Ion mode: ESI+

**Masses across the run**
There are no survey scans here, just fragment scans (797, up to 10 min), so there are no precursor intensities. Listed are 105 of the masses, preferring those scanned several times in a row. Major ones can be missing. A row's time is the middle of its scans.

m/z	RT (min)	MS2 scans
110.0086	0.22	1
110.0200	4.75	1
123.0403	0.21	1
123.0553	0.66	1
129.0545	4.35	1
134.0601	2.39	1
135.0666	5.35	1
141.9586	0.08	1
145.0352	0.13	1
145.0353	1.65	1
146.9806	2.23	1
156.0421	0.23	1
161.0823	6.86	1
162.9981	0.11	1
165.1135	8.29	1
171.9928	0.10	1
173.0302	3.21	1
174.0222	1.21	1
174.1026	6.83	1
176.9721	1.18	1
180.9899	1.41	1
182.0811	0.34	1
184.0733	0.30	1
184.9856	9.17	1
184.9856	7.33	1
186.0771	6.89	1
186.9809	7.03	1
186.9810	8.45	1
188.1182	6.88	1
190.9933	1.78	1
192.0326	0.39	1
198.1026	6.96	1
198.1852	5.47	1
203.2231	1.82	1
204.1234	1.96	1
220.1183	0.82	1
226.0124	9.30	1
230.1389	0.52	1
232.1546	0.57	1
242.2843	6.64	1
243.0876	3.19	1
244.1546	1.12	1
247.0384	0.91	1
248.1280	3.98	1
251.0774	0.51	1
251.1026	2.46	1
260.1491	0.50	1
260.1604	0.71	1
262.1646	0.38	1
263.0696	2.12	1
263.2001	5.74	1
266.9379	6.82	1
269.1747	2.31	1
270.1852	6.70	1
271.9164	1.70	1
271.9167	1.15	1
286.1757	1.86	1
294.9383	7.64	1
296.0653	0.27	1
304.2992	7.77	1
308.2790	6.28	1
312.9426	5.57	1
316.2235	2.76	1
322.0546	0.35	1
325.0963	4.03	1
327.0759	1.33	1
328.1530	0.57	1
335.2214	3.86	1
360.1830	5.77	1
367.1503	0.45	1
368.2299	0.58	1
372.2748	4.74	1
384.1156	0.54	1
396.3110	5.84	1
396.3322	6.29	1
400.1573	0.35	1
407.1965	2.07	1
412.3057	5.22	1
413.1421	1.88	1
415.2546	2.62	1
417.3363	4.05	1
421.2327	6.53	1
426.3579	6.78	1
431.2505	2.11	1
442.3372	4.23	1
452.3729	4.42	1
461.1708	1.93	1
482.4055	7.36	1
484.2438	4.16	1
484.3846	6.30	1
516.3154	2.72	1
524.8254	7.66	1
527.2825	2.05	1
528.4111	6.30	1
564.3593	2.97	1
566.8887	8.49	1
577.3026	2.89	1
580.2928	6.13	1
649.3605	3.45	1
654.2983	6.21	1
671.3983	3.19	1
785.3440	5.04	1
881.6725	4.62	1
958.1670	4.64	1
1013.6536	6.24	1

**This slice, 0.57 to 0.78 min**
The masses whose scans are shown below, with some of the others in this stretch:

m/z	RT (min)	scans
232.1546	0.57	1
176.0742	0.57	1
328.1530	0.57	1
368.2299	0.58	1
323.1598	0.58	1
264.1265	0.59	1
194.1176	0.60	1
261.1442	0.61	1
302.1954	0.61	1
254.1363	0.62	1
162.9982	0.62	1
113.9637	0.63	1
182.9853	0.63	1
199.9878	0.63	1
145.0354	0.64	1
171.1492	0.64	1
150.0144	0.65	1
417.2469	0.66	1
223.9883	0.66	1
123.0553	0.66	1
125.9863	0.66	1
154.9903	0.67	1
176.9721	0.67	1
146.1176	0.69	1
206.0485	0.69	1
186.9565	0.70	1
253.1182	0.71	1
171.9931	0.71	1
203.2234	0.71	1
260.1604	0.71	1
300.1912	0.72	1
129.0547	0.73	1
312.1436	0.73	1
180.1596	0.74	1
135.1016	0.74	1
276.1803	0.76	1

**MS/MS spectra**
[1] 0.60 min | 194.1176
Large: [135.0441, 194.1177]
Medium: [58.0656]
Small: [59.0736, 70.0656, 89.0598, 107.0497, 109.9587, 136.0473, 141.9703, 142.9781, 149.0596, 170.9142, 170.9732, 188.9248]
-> [M]+ of C11H16NO2; best candidate, uncertain: (4-carboxyphenyl)methyl-trimethylazanium, C[N+](C)(C)Cc1ccc(C(=O)O)cc1.
Peaks:
194.1177 precursor
135.0441 C8H7O2+
107.0497 C7H7O+
58.0656 C3H8N+
Chance of each structure for C11H16NO2 [M]+:
(4-carboxyphenyl)methyl-trimethylazanium, C[N+](C)(C)Cc1ccc(C(=O)O)cc1, p=0.56
(3-carboxyphenyl)methyl-trimethylazanium, C[N+](C)(C)Cc1cccc(C(=O)O)c1, p=0.06
not listed, p=0.38

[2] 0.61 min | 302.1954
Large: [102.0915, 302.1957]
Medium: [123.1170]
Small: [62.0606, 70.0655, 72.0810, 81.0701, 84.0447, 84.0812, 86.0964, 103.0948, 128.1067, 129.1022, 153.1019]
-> [M+H]+ of C15H27NO5; best candidate, uncertain: CC1(C)CC(OC(=O)CCC(=O)O)CC(C)(C)N1CCO.
Peaks:
302.1957 precursor
123.1170 C9H15+
102.0915 C5H12NO+
84.0812 C5H10N+
81.0701 C6H9+
62.0606 C2H8NO+
Chance of each structure for C15H27NO5 [M+H]+:
CC1(C)CC(OC(=O)CCC(=O)O)CC(C)(C)N1CCO, p=0.65
CC1(C)CC(O)CC(C)(C)N1CCOC(=O)CCC(=O)O, p=0.05
CCON1C(C)(C)CC(OC(=O)CCC(=O)O)CC1(C)C, p=0.04
CC(O)N1C(C)(C)CC(OC(=O)CCC(=O)O)CC1(C)C, p=0.03
not listed, p=0.23

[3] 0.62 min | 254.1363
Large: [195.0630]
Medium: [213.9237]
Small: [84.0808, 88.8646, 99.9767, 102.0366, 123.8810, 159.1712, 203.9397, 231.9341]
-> Best ion formula, uncertain: C11H21NNaO4+.
Peaks:
195.0630 C8H12NaO4+
84.0808 C5H10N+

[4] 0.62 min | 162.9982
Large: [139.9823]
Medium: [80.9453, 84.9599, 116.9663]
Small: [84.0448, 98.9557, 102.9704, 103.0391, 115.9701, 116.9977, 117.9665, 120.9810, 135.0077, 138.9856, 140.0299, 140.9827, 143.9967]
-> Reads as inorganic or metal-containing ion. This scan alone may not settle the call.

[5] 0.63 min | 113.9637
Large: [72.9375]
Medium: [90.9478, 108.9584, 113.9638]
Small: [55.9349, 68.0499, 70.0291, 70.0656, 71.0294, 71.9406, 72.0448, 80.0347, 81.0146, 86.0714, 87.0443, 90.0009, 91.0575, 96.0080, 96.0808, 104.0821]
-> Probably not a sample metabolite as such: iron adduct ion, FeC2H4NO+.

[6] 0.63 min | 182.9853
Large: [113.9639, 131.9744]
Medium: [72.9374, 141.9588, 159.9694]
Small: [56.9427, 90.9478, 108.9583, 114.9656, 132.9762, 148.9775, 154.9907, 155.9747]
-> Reads as inorganic or metal-containing ion.

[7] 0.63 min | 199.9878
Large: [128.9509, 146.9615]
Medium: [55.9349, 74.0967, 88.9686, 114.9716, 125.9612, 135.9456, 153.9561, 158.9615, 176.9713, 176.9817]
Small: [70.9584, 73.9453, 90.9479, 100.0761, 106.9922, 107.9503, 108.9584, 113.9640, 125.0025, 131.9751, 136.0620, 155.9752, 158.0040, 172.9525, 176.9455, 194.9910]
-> Reads as inorganic or metal-containing ion.

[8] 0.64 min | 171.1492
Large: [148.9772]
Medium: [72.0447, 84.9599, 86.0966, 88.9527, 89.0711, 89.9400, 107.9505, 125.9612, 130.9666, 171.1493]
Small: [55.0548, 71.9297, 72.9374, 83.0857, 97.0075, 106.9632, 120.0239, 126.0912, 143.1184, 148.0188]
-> Best ion formula, uncertain: C9H19N2O+. Some main peaks are unassigned, so the spectrum may be mixed.

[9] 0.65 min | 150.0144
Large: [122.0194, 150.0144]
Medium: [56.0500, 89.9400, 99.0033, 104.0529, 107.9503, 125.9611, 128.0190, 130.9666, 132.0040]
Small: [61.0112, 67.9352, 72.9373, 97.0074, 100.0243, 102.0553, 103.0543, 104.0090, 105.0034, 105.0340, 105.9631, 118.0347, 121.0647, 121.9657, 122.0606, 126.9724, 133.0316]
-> Precursor loses H2O to 132.0040, CO to 122.0194.

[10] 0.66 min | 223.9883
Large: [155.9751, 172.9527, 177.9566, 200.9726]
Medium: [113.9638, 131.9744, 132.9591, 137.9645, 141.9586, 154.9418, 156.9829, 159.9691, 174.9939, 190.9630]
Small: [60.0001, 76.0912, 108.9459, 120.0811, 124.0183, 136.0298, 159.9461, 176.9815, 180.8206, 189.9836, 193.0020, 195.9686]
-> Reads as inorganic or metal-containing ion.

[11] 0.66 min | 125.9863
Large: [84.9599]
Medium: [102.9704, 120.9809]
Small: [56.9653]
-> Probably not a sample metabolite as such: calcium adduct ion, CaC3H4NO2+.

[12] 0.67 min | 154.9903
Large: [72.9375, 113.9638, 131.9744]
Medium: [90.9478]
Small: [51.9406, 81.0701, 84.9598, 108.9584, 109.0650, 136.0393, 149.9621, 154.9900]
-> Reads as inorganic or metal-containing ion.

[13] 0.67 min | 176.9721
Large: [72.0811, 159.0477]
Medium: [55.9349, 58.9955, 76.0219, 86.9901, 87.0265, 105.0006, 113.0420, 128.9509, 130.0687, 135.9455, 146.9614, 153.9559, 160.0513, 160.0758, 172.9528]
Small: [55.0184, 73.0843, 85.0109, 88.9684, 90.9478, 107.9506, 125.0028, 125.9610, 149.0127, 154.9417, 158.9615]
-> Reads as inorganic or metal-containing ion. This scan alone may not settle the call.

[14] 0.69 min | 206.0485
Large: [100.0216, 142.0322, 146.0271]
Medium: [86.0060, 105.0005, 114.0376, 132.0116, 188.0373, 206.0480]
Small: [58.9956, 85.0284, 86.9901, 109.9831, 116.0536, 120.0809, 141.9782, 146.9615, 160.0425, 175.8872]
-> Ion C7H12NO4S+, likely [M+H]+ of C7H11NO4S; structure open.
Peaks:
206.0480 precursor
188.0373 C7H10NO3S+
160.0425 C6H10NO2S+
146.0271 C5H8NO2S+
142.0322 C6H8NOS+
132.0116 C4H6NO2S+
116.0536 C5H10NS+
114.0376 C5H8NS+
105.0005 C3H5O2S+
100.0216 C4H6NS+
86.9901 C3H3OS+
86.0060 C3H4NS+
58.9956 C2H3S+
Chance of each structure for C7H11NO4S [M+H]+:
CC(C(=O)O)C1NC(C(=O)O)CS1 (in silico), p=0.09
CC(=O)C(O)C1NC(C(=O)O)CS1 (in silico), p=0.06
not listed, p=0.85

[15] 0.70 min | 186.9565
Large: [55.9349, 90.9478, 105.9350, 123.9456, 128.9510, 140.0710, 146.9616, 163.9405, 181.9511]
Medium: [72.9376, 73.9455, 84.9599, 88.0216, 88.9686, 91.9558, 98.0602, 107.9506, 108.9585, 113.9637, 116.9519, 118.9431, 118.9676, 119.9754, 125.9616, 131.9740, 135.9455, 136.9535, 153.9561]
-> Reads as inorganic or metal-containing ion.

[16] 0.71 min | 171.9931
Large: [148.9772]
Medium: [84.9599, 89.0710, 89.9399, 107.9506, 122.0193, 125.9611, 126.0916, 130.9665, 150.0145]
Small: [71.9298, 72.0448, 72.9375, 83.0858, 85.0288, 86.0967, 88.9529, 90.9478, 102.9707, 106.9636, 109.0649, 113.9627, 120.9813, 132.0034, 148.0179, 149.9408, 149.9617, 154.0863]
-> Reads as inorganic or metal-containing ion.

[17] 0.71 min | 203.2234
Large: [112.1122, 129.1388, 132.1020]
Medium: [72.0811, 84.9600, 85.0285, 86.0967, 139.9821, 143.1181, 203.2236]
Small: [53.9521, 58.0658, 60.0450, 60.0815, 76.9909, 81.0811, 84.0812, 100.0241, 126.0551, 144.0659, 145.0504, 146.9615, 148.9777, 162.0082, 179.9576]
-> Best structure, with high confidence: Spermine, NCCCNCCCCNCCCN (C10H26N4, [M+H]+). Some main peaks are unassigned, so the spectrum may be mixed.

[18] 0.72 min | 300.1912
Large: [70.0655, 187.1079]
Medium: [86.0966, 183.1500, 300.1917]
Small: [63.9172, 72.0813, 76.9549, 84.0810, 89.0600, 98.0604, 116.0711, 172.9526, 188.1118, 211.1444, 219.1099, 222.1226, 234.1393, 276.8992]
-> Ion C14H26N3O4+, likely [M+H]+ of C14H25N3O4; structure open. Class: Carboxylic acids and derivatives.
Peaks:
300.1917 precursor
211.1444 C11H19N2O2+
187.1079 C8H15N2O3+
183.1500 C10H19N2O+
86.0966 C5H12N+
70.0655 C4H8N+
Chance of each structure for C14H25N3O4 [M+H]+:
Ile-Pro-Ala, CCC(C)C(N)C(=O)N1CCCC1C(=O)NC(C)C(=O)O, p=0.16
Leu-Pro-Ala, CC(C)CC(N)C(=O)N1CCCC1C(=O)NC(C)C(=O)O, p=0.11
not listed, p=0.73

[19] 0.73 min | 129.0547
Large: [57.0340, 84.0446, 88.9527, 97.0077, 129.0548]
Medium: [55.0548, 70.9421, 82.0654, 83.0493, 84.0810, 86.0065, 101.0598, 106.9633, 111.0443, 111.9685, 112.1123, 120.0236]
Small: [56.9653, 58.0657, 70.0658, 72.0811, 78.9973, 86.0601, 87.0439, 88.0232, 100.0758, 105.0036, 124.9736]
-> Precursor loses H2O to 111.0443, CO to 101.0598, CH2O2 to 83.0493, C2H2O3 to 55.0548. Low-mass fragments fit 111.0443 C6H7O2+, 101.0598 C5H9O2+, 84.0446 C4H6NO+, 83.0493 C5H7O+, 57.0340 C3H5O+, 55.0548 C4H7+. Often a marker: 84.0446 (glutamate or glutamine fragment); isomers are possible.

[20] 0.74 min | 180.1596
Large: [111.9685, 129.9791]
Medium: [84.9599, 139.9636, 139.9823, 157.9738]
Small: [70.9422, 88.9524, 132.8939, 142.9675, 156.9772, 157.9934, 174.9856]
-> Reads as inorganic or metal-containing ion.

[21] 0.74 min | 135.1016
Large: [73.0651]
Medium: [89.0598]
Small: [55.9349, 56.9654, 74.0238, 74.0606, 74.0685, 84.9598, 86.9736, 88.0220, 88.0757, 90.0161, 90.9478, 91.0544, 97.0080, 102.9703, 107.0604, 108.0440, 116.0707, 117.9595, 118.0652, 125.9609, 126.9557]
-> Likely 2-(2-Ethoxyethoxy)ethanol, CCOCCOCCO (C6H14O3, [M+H]+). Class: Organooxygen compounds.
Peaks:
89.0598 C4H9O2+
73.0651 C4H9O+
Chance of each structure for C6H14O3 [M+H]+:
2-(2-Ethoxyethoxy)ethanol, CCOCCOCCO, p=0.80
not listed, p=0.20

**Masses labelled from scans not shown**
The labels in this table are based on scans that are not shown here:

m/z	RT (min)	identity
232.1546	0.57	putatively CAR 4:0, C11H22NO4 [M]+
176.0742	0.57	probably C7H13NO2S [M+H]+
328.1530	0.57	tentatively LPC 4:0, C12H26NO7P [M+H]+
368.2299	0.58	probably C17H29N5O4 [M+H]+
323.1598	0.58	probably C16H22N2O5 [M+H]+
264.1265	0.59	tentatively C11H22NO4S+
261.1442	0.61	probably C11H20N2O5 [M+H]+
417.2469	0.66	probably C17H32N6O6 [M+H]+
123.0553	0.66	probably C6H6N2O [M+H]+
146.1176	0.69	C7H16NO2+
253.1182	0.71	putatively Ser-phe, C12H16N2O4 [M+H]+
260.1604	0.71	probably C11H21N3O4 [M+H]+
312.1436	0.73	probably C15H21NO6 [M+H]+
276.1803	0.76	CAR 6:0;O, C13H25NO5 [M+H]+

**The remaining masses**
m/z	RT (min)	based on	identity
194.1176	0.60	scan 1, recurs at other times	tentatively (4-carboxyphenyl)methyl-trimethylazanium, C11H16NO2 [M]+, usually a lab contaminant (perhaps background, or a peak's tail)
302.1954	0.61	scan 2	tentatively CC1(C)CC(OC(=O)CCC(=O)O)CC(C)(C)N1CCO, C15H27NO5 [M+H]+, usually a lab contaminant
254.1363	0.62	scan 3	tentatively C11H21NNaO4+
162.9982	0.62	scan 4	probably an inorganic or metal-containing ion
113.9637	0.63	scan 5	probably an iron adduct ion
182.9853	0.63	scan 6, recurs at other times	probably an inorganic or metal-containing ion (perhaps background, or a peak's tail)
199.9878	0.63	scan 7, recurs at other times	probably an inorganic or metal-containing ion (perhaps background, or a peak's tail)
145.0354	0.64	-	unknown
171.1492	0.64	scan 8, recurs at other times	tentatively C9H19N2O+ (the spectrum may be mixed) (perhaps background, or a peak's tail)
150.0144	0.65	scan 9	unknown
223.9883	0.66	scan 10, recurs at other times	probably an inorganic or metal-containing ion (perhaps background, or a peak's tail)
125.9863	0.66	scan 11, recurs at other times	probably a calcium adduct ion (perhaps background, or a peak's tail)
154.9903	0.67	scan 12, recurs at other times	probably an inorganic or metal-containing ion (perhaps background, or a peak's tail)
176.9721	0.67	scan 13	probably an inorganic or metal-containing ion
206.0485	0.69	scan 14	probably C7H11NO4S [M+H]+
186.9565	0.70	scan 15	probably an inorganic or metal-containing ion
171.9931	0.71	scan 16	probably an inorganic or metal-containing ion
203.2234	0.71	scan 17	likely Spermine, C10H26N4 [M+H]+ (the spectrum may be mixed)
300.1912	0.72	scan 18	probably C14H25N3O4 [M+H]+
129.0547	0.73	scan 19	unknown
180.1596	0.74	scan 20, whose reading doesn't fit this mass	unknown
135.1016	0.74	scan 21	likely 2-(2-Ethoxyethoxy)ethanol, C6H14O3 [M+H]+, usually a lab contaminant